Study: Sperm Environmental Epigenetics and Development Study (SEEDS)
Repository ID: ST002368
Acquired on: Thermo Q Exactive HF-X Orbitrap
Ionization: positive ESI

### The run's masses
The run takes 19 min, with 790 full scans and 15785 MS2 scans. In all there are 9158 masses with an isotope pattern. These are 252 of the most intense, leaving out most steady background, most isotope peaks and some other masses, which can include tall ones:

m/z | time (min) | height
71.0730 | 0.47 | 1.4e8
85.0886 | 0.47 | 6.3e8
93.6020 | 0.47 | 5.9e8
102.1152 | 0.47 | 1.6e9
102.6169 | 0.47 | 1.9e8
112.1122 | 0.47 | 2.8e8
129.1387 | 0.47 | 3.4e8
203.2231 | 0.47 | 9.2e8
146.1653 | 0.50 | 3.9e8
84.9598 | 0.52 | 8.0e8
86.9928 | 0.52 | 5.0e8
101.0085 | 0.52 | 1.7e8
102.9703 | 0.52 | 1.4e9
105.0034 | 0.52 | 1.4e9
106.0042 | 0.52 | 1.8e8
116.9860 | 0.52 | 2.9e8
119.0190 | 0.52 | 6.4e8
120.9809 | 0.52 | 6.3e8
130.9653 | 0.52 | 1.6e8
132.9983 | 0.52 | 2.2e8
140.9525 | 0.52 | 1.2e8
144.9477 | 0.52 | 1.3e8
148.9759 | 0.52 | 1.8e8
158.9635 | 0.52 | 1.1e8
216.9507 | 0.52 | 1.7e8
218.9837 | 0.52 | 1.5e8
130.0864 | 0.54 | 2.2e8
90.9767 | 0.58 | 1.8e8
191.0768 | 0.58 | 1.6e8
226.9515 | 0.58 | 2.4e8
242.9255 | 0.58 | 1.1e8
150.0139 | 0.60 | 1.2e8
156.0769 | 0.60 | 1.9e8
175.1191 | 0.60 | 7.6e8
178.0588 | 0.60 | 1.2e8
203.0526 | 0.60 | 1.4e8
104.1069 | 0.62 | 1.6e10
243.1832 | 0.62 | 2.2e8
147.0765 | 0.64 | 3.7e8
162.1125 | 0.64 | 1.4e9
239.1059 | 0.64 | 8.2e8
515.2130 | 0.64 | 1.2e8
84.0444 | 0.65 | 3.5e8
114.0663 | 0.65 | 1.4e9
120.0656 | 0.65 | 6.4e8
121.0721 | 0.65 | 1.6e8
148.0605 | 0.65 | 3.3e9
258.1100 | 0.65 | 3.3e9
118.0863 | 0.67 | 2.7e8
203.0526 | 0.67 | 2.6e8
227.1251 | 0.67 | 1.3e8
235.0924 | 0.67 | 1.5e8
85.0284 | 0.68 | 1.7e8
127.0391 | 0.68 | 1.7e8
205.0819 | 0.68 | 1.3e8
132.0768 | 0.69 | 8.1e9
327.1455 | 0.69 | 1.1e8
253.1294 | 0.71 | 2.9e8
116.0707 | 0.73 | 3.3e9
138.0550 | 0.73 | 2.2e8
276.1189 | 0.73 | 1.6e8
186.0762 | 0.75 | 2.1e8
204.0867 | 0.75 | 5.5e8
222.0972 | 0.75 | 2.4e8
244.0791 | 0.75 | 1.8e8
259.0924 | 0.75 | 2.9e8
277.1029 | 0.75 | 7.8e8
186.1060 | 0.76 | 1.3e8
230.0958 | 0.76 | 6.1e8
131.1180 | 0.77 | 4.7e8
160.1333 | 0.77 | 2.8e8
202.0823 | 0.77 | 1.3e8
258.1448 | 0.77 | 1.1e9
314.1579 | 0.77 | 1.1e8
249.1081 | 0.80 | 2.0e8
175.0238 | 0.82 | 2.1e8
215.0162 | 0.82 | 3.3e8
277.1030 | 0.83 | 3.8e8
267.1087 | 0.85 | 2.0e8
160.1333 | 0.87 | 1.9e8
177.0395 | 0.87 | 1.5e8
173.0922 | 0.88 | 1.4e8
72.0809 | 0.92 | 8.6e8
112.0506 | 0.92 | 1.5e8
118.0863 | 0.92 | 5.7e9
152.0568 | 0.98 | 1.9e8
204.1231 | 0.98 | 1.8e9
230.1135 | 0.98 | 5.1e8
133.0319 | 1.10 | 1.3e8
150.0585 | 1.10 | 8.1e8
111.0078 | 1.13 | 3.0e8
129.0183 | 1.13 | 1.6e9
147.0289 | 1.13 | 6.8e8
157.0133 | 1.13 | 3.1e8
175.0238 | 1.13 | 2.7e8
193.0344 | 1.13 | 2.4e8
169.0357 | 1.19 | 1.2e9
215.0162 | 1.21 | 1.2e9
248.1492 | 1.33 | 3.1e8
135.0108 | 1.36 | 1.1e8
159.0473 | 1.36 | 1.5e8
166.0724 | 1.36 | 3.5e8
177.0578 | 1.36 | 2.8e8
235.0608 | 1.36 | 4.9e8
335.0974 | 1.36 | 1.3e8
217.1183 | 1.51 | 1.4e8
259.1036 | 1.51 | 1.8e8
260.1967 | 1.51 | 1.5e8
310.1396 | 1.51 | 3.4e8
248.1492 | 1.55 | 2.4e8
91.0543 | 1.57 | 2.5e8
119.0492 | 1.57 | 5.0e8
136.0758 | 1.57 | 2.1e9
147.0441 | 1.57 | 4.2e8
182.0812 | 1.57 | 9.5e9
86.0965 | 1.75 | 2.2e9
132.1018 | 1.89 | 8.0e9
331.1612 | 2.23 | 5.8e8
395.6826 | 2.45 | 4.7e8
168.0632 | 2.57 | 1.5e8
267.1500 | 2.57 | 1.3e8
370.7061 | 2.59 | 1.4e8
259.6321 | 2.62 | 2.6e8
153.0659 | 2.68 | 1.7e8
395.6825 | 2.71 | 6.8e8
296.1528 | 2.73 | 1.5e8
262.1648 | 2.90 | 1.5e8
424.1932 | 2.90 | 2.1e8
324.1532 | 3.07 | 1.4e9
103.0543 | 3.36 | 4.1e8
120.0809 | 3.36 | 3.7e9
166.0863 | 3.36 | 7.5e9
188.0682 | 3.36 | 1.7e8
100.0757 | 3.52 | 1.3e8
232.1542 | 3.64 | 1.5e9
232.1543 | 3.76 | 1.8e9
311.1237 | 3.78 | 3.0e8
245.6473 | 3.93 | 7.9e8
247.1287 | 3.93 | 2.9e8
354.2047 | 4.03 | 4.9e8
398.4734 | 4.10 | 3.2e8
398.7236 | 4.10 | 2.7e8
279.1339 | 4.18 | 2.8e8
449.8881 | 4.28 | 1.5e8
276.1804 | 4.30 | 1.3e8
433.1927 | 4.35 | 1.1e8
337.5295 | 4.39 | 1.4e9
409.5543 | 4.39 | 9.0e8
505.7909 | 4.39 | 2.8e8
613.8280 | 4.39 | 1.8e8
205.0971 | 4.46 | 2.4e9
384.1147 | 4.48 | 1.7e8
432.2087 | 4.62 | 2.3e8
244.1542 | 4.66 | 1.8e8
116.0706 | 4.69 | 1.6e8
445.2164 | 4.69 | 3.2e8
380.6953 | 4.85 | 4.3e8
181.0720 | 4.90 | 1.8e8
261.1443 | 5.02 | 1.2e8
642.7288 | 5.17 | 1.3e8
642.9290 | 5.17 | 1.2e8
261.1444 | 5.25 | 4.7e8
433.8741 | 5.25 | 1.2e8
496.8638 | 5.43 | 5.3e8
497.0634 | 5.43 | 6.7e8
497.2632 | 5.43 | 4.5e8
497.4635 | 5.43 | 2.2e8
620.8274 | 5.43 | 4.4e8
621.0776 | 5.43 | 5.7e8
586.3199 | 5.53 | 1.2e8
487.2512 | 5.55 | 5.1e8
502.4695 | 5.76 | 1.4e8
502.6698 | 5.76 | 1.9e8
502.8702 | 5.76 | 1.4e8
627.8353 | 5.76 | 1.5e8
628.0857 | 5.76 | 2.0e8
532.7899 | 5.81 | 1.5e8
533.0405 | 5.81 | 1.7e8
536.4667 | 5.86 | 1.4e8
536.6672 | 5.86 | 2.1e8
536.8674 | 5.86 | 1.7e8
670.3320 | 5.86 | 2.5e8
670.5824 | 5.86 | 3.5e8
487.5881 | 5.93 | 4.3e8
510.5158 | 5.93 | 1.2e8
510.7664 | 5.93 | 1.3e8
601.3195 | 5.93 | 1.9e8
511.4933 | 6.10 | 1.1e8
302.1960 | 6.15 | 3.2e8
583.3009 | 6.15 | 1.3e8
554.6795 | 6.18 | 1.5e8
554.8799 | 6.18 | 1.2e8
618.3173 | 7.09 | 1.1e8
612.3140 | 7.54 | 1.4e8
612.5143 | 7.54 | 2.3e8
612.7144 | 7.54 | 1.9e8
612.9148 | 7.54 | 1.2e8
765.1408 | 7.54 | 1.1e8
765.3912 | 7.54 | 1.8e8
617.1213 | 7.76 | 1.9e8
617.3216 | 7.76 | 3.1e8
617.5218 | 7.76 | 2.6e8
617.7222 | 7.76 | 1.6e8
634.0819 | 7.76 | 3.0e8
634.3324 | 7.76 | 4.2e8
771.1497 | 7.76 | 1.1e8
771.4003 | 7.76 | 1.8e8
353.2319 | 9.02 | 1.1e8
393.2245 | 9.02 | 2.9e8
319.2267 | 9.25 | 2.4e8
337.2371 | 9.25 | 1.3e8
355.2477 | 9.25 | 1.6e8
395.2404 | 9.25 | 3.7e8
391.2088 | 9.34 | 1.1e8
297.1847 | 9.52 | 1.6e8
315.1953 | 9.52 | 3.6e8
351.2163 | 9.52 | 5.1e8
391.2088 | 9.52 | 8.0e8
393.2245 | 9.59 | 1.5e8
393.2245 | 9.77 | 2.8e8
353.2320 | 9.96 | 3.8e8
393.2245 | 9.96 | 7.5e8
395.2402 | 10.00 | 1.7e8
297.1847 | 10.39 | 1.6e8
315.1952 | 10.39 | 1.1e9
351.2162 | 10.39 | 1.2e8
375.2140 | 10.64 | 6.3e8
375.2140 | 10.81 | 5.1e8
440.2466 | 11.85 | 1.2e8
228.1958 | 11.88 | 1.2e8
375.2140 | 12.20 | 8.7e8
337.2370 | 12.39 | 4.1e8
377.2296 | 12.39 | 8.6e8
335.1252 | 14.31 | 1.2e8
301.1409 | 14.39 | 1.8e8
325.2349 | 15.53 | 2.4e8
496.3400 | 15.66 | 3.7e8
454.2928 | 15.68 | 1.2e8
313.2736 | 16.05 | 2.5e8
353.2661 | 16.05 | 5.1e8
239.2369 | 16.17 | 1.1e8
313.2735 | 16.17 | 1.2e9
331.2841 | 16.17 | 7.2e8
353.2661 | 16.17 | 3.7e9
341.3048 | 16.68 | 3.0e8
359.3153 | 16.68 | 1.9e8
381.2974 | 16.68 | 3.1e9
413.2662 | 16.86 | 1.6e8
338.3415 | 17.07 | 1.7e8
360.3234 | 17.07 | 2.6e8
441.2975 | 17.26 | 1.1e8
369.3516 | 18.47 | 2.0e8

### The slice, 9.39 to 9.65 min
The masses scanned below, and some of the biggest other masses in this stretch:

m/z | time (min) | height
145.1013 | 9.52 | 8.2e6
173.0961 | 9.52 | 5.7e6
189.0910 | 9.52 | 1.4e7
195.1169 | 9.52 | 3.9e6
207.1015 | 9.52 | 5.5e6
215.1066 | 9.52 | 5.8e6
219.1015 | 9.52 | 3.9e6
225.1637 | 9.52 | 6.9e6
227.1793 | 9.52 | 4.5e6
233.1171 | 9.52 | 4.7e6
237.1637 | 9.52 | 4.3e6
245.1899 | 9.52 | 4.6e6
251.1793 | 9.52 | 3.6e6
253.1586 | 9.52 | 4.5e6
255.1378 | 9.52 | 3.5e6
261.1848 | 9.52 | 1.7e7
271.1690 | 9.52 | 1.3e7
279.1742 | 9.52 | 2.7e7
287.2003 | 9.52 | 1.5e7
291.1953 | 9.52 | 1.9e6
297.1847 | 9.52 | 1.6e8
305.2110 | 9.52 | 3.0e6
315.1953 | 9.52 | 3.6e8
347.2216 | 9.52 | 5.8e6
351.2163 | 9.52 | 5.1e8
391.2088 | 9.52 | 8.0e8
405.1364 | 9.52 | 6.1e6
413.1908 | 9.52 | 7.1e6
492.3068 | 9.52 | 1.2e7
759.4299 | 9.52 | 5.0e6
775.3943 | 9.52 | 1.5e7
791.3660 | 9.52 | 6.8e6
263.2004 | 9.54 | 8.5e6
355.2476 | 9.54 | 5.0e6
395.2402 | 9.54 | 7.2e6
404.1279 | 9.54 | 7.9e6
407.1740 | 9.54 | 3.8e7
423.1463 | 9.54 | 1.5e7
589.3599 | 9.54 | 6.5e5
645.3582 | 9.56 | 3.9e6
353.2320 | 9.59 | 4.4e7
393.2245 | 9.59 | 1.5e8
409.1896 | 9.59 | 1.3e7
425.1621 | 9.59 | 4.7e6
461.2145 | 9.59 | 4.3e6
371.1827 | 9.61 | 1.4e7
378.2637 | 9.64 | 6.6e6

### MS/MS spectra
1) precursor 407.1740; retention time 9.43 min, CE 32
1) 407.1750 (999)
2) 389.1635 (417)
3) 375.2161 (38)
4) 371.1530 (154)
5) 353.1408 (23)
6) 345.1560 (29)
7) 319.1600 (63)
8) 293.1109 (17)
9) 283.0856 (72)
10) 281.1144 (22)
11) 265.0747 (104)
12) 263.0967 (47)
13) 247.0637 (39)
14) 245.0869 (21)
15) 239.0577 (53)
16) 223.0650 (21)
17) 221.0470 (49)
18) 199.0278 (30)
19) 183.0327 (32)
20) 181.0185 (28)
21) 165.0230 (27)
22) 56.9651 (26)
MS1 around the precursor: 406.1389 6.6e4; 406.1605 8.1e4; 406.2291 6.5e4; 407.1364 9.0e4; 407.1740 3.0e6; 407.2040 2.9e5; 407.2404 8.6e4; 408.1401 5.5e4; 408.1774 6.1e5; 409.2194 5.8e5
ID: Neutral losses: H2O to 389.1635, 2 H2O to 371.1530.

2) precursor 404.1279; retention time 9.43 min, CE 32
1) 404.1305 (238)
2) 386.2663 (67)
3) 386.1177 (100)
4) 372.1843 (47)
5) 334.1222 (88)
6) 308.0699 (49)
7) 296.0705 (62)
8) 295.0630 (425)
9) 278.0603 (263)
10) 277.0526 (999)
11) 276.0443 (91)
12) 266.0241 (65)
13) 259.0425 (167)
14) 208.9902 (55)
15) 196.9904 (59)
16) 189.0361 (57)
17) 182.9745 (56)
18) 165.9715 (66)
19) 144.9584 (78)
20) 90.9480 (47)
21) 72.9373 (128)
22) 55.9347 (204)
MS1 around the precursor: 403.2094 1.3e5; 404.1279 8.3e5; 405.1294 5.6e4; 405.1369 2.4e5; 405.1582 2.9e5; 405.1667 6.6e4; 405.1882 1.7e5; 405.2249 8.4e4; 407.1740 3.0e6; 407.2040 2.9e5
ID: Likely iron adduct ion: FeC12H32N2O7S+. (p = 0.80)

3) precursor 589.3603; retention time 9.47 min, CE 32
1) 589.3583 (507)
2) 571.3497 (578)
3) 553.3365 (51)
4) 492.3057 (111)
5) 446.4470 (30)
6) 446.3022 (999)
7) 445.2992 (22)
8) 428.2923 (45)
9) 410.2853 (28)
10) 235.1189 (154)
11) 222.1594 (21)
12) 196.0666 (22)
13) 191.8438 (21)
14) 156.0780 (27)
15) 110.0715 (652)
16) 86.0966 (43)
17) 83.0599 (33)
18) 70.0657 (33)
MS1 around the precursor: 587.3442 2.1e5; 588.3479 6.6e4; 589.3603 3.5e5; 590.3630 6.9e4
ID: Candidate ion formulas, none certain: C31H49N4O7+, score 0.24. Neutral losses: H2O to 571.3497. Low-mass fragments fit 110.0715 C5H8N3+.

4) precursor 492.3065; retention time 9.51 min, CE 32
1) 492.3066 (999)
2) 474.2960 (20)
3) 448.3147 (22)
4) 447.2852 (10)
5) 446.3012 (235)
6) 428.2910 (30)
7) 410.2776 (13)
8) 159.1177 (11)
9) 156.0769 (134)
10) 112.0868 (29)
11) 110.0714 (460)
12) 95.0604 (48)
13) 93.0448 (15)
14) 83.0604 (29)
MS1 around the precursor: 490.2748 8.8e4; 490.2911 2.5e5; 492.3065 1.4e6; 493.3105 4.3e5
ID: Likely formula C26H41N3O6 ([M+H]+, ion C26H42N3O6+). (p = 0.81). Likely class: Carboxylic acids and derivatives.
Ranked candidates for C26H41N3O6 [M+H]+: CCCCCC(O)C=CC1C(O)CC(=O)C1CCCCCCC(=O)NC(Cc1cnc[nH]1)C(=O)O (in silico), p=13%; CCCCCC(O)C=CC1C2CC(OO2)C1CCCCCCC(=O)NC(Cc1cnc[nH]1)C(=O)O (in silico), p=3%; none of these, p=84%

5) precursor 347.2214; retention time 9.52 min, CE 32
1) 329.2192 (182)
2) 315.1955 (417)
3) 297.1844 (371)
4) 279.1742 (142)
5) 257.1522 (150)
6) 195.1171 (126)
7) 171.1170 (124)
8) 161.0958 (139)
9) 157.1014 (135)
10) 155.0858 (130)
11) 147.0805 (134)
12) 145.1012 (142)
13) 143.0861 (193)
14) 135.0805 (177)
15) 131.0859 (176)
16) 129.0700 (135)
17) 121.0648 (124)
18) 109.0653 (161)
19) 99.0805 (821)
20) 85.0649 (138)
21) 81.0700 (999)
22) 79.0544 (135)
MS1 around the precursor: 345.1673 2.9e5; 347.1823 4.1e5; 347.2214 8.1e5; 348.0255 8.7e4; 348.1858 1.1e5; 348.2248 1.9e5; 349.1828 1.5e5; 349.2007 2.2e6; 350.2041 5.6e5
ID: Candidate ion formulas, none certain: C21H31O4+, score 0.87. Neutral losses: CH4O to 315.1955. Low-mass fragments fit 143.0861 C11H11+, 135.0805 C9H11O+, 131.0859 C10H11+, 99.0805 C6H11O+, 81.0700 C6H9+.

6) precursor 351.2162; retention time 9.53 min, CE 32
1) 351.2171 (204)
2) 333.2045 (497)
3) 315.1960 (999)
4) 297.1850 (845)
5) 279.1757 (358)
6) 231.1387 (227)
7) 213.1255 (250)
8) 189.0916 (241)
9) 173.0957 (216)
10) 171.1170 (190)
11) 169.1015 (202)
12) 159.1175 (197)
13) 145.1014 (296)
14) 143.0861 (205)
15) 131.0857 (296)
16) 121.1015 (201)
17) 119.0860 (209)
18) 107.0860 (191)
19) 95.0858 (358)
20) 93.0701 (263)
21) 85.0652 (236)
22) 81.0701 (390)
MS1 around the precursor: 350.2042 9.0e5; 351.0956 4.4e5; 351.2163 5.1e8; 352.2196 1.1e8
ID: Likely formula C20H30O5 ([M+H]+, ion C20H31O5+). (p = 0.74)

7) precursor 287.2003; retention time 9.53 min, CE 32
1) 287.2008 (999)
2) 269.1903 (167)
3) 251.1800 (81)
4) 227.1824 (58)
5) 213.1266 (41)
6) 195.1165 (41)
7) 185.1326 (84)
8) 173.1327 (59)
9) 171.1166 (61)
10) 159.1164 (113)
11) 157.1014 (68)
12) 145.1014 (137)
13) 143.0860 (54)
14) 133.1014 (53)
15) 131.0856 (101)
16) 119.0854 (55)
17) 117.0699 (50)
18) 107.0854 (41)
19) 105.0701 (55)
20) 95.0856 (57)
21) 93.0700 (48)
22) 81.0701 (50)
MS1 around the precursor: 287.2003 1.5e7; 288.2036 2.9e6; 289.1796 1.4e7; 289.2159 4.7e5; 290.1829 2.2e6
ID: The ion is C19H27O2+. (p = 0.99)

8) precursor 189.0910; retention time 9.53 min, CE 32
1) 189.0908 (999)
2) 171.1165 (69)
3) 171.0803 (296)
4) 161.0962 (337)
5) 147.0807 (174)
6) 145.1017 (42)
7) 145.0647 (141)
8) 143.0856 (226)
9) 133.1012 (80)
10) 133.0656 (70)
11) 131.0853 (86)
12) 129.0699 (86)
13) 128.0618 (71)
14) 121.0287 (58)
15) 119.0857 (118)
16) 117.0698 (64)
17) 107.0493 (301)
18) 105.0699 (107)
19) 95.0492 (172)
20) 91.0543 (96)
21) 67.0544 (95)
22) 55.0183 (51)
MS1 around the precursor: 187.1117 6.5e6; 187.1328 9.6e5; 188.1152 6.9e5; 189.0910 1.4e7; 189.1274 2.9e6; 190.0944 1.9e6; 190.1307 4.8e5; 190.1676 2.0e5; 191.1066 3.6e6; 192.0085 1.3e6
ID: Comes out with scan 6, whose fragments include this mass, so it may be a piece broken off in the ion source. Without that clue: The ion is C12H13O2+. (p = 1.00)

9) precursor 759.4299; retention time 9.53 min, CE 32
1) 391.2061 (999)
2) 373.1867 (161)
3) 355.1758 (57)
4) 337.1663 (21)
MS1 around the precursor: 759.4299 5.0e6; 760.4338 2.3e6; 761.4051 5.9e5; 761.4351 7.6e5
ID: Best ion formula, uncertain: C40H64NaO12+. Another ion of the same compound would help confirm this. (p = 0.76)

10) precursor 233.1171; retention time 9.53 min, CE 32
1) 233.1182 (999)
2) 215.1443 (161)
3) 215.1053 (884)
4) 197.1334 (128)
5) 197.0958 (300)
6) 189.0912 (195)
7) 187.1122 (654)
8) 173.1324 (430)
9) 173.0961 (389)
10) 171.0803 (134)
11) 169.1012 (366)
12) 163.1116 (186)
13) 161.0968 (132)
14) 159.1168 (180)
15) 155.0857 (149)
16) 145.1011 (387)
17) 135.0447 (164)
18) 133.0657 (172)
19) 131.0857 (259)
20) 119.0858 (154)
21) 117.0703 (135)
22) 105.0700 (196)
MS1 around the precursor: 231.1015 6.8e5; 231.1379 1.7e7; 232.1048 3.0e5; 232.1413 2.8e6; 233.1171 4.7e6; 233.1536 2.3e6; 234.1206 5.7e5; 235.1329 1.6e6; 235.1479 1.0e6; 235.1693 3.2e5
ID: The ion is C14H17O3+. (p = 1.00)

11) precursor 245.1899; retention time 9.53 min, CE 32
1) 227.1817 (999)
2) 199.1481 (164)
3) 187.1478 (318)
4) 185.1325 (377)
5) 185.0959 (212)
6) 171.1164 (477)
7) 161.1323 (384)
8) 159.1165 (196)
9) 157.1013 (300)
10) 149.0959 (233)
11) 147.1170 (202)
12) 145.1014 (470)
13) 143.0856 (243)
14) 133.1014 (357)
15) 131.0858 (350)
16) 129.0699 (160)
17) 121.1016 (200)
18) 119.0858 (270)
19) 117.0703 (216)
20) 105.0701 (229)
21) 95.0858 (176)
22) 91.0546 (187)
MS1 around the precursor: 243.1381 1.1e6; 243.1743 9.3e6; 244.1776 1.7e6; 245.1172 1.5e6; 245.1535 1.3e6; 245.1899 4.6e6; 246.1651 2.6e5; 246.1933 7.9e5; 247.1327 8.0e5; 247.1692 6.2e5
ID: Neutral losses: C2H6O to 199.1481. Low-mass fragments fit 171.1164 C13H15+, 161.1323 C12H17+, 145.1014 C11H13+, 133.1014 C10H13+, 131.0858 C10H11+.

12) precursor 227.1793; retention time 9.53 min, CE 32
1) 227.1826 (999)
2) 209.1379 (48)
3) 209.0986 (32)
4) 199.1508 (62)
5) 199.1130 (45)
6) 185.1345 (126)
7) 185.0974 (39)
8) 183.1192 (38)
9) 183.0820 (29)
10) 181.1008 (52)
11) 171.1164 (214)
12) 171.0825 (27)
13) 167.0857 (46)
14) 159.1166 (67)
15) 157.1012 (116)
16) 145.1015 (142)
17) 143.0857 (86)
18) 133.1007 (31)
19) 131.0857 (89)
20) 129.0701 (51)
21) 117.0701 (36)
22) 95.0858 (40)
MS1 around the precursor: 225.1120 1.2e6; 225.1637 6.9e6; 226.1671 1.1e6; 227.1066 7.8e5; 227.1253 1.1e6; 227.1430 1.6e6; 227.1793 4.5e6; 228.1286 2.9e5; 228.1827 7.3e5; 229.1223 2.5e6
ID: Neutral losses: C4H8 to 171.1164, C5H8 to 159.1166. Low-mass fragments fit 171.1164 C13H15+, 157.1012 C12H13+, 145.1015 C11H13+, 143.0857 C11H11+, 131.0857 C10H11+.

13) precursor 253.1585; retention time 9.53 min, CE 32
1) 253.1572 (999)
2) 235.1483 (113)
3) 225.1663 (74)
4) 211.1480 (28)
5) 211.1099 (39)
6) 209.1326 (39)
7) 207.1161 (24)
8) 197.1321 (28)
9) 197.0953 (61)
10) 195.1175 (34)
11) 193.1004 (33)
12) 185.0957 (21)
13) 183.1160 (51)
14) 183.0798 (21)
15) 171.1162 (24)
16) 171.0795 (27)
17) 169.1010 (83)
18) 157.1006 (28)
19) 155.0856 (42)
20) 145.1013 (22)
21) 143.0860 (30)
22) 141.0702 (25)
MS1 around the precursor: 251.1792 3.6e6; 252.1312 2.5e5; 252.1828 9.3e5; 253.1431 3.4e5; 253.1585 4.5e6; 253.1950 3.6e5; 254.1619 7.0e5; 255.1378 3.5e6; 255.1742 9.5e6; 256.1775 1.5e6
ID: Neutral losses: H2O to 235.1483, C2H2O to 211.1480, C2H6O to 207.1161, C4H8 to 197.0953. Low-mass fragments fit 169.1010 C13H13+, 155.0856 C12H11+, 145.1013 C11H13+, 143.0860 C11H11+, 141.0702 C11H9+.

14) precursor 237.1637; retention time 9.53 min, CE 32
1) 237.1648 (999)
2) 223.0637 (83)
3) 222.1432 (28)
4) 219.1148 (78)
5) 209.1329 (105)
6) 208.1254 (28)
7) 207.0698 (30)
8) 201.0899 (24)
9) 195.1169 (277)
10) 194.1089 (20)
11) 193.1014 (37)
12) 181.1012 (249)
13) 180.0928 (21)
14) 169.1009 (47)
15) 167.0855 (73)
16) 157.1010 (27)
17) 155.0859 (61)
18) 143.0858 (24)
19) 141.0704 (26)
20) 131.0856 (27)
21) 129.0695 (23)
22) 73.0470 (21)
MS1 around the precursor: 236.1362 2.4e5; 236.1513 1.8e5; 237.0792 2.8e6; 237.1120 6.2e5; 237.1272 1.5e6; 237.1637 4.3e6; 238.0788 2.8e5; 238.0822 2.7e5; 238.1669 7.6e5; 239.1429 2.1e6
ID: The ion is C18H21+. (p = 0.93)

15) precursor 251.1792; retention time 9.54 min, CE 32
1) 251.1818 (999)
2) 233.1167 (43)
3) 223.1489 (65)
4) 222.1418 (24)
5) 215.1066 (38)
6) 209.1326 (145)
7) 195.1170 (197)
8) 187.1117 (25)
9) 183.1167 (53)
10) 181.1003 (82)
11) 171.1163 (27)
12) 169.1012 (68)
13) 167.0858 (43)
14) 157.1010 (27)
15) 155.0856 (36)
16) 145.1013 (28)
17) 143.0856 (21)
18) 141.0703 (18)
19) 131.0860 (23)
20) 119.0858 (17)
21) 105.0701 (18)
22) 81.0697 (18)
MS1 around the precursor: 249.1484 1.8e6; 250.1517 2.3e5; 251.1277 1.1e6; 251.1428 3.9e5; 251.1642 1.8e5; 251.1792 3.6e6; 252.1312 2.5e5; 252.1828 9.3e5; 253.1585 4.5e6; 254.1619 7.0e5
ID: Appears at about the same time as scan 7, which has this ion among its fragments, so it may be a piece formed before the scan. Without that clue: Neutral losses: C2H4 to 223.1489, C3H6 to 209.1326, C4H8 to 195.1170, C5H8 to 183.1167. Low-mass fragments fit 169.1012 C13H13+, 157.1010 C12H13+, 155.0856 C12H11+, 145.1013 C11H13+, 131.0860 C10H11+.

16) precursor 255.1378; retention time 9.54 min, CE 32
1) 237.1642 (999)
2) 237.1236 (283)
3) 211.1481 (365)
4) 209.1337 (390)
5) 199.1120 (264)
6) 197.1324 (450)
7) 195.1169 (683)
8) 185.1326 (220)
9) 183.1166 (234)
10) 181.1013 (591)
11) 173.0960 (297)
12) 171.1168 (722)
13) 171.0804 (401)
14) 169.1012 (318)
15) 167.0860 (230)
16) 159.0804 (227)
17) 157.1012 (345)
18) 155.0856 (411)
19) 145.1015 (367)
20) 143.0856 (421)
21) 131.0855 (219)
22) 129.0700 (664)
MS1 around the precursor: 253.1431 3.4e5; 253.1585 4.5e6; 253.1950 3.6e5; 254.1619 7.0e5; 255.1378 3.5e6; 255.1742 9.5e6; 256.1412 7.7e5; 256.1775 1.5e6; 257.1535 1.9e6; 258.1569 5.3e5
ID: Best ion formula, uncertain: C17H19O2+. (p = 0.81) The spectrum may be mixed.

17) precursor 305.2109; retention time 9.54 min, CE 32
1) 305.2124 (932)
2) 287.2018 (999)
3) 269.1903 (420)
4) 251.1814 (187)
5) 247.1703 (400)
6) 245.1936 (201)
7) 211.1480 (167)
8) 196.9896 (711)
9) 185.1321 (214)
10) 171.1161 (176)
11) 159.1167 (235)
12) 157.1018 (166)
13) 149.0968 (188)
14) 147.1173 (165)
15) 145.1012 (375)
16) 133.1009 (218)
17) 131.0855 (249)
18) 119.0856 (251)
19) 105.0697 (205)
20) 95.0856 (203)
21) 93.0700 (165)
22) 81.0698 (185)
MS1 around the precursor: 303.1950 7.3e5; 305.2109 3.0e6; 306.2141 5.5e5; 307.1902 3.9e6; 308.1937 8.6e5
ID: The ion is C19H29O3+. (p = 0.99)

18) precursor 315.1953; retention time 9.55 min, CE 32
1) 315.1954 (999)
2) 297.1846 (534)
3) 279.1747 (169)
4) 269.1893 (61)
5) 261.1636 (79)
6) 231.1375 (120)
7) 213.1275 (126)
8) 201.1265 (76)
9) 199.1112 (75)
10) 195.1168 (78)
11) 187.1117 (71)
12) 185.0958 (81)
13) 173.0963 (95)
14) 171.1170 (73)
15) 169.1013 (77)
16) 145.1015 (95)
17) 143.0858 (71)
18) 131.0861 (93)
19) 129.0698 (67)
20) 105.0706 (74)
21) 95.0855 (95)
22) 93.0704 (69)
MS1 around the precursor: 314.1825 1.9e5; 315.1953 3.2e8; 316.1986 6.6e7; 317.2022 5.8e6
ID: Appears at about the same time as scan 6, and together they fit one molecule, C20H30O5, as [M+H]+ there and [M+H-2H2O]+ here. So this ion is probably C20H27O3+.

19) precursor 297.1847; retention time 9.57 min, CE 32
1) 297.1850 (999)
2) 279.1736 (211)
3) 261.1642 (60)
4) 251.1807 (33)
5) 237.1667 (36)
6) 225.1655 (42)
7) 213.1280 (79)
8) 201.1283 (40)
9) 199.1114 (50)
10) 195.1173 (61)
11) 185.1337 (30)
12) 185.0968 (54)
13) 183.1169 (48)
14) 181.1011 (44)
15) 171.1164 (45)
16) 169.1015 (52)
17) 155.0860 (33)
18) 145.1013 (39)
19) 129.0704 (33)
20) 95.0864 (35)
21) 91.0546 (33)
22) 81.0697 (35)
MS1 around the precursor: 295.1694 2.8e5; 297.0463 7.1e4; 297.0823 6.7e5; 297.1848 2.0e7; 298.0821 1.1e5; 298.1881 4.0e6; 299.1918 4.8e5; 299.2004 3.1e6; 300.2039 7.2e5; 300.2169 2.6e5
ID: Appears at about the same time as scan 6, whose fragments include this mass, so it may be a piece broken off in the ion source. From this scan alone: The ion is C20H25O2+. (p = 1.00)

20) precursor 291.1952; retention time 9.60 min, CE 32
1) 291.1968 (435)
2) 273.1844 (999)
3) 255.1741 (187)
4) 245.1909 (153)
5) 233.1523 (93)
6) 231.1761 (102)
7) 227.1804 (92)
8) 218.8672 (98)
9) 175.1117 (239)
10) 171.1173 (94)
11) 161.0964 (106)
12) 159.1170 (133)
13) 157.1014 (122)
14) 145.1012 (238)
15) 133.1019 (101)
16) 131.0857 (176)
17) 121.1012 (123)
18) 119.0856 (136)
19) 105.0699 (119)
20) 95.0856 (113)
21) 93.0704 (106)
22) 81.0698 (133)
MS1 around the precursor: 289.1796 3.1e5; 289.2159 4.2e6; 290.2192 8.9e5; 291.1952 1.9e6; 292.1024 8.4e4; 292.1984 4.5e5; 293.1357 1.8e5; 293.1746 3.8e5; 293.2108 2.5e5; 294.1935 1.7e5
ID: The ion is C18H27O3+. (p = 1.00).
Ranked candidates for C18H26O3 [M+H]+: Ecklonialactone A, CCC1OC(=O)CCCCC=CCC=CC2C1CC1OC12, p=7%; CCC1OC2CC3OC(=O)CCCCC=CCC=CC2C31, p=3%; none of these, p=90%

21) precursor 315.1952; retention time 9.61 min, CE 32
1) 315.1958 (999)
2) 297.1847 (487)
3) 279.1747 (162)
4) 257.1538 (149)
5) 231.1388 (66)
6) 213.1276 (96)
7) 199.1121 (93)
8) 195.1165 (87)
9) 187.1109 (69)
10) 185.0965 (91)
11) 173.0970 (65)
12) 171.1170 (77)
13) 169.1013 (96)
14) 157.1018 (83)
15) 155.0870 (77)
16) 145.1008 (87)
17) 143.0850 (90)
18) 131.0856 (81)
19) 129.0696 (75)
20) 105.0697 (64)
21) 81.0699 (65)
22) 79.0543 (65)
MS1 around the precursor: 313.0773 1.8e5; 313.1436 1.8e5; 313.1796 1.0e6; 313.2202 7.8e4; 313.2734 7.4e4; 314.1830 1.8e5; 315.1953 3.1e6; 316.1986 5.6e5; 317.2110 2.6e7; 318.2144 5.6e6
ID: Appears at about the same time as scan 6, and together they fit one molecule, C20H30O5, as [M+H]+ there and [M+H-2H2O]+ here. The ion is then C20H27O3+.

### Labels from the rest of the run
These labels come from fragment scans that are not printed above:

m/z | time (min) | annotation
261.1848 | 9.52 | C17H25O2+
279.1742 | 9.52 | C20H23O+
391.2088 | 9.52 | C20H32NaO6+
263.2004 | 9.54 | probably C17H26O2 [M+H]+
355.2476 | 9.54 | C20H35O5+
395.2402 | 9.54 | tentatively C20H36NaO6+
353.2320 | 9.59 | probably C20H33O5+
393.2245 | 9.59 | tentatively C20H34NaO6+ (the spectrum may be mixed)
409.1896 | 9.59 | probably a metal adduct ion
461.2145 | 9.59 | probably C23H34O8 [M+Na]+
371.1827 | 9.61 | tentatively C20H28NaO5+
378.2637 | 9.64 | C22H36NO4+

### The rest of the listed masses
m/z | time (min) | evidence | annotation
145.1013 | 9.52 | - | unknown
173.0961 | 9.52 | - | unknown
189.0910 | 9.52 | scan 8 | C12H13O2+
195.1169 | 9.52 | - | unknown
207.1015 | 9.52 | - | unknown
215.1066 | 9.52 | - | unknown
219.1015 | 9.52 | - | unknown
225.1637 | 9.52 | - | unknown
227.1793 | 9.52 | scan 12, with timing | probably [M+H-2H2O]+ of the molecule that gives 263.2004 (C17H26O2)
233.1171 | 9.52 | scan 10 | C14H17O3+
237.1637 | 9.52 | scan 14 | C18H21+
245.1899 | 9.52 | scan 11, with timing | probably [M+H-H2O]+ of the molecule that gives 263.2004 (C17H26O2)
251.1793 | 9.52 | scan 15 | unknown
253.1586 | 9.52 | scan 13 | unknown
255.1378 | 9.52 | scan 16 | tentatively C17H19O2+ (the spectrum may be mixed)
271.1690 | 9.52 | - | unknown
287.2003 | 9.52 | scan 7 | C19H27O2+
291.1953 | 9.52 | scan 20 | C18H27O3+
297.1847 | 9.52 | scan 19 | C20H25O2+
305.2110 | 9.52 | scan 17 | C19H29O3+
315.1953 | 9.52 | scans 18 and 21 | C20H27O3+
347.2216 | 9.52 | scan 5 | unknown
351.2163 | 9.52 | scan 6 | probably C20H30O5 [M+H]+
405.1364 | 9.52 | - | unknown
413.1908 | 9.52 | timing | probably [M+2Na-H]+ of the molecule that gives 391.2088 (C20H32O6)
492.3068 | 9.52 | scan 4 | probably C26H41N3O6 [M+H]+
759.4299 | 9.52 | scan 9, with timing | probably [2M+Na]+ of the molecule that gives 391.2088 (C20H32O6)
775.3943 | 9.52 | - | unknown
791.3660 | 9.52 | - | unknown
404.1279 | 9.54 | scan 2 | probably an iron adduct ion
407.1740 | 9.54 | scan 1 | unknown
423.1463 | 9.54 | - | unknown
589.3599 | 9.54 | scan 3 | unknown
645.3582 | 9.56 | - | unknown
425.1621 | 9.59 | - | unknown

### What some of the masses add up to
- At 9.52 min, 3 masses probably come from one molecule, C20H32O6: 391.2088 [M+Na]+, 413.1908 [M+2Na-H]+ and 759.4299 [2M+Na]+.
- At 9.54 min, 3 masses probably come from one molecule, C17H26O2: 263.2004 [M+H]+, 245.1899 [M+H-H2O]+ and 227.1793 [M+H-2H2O]+.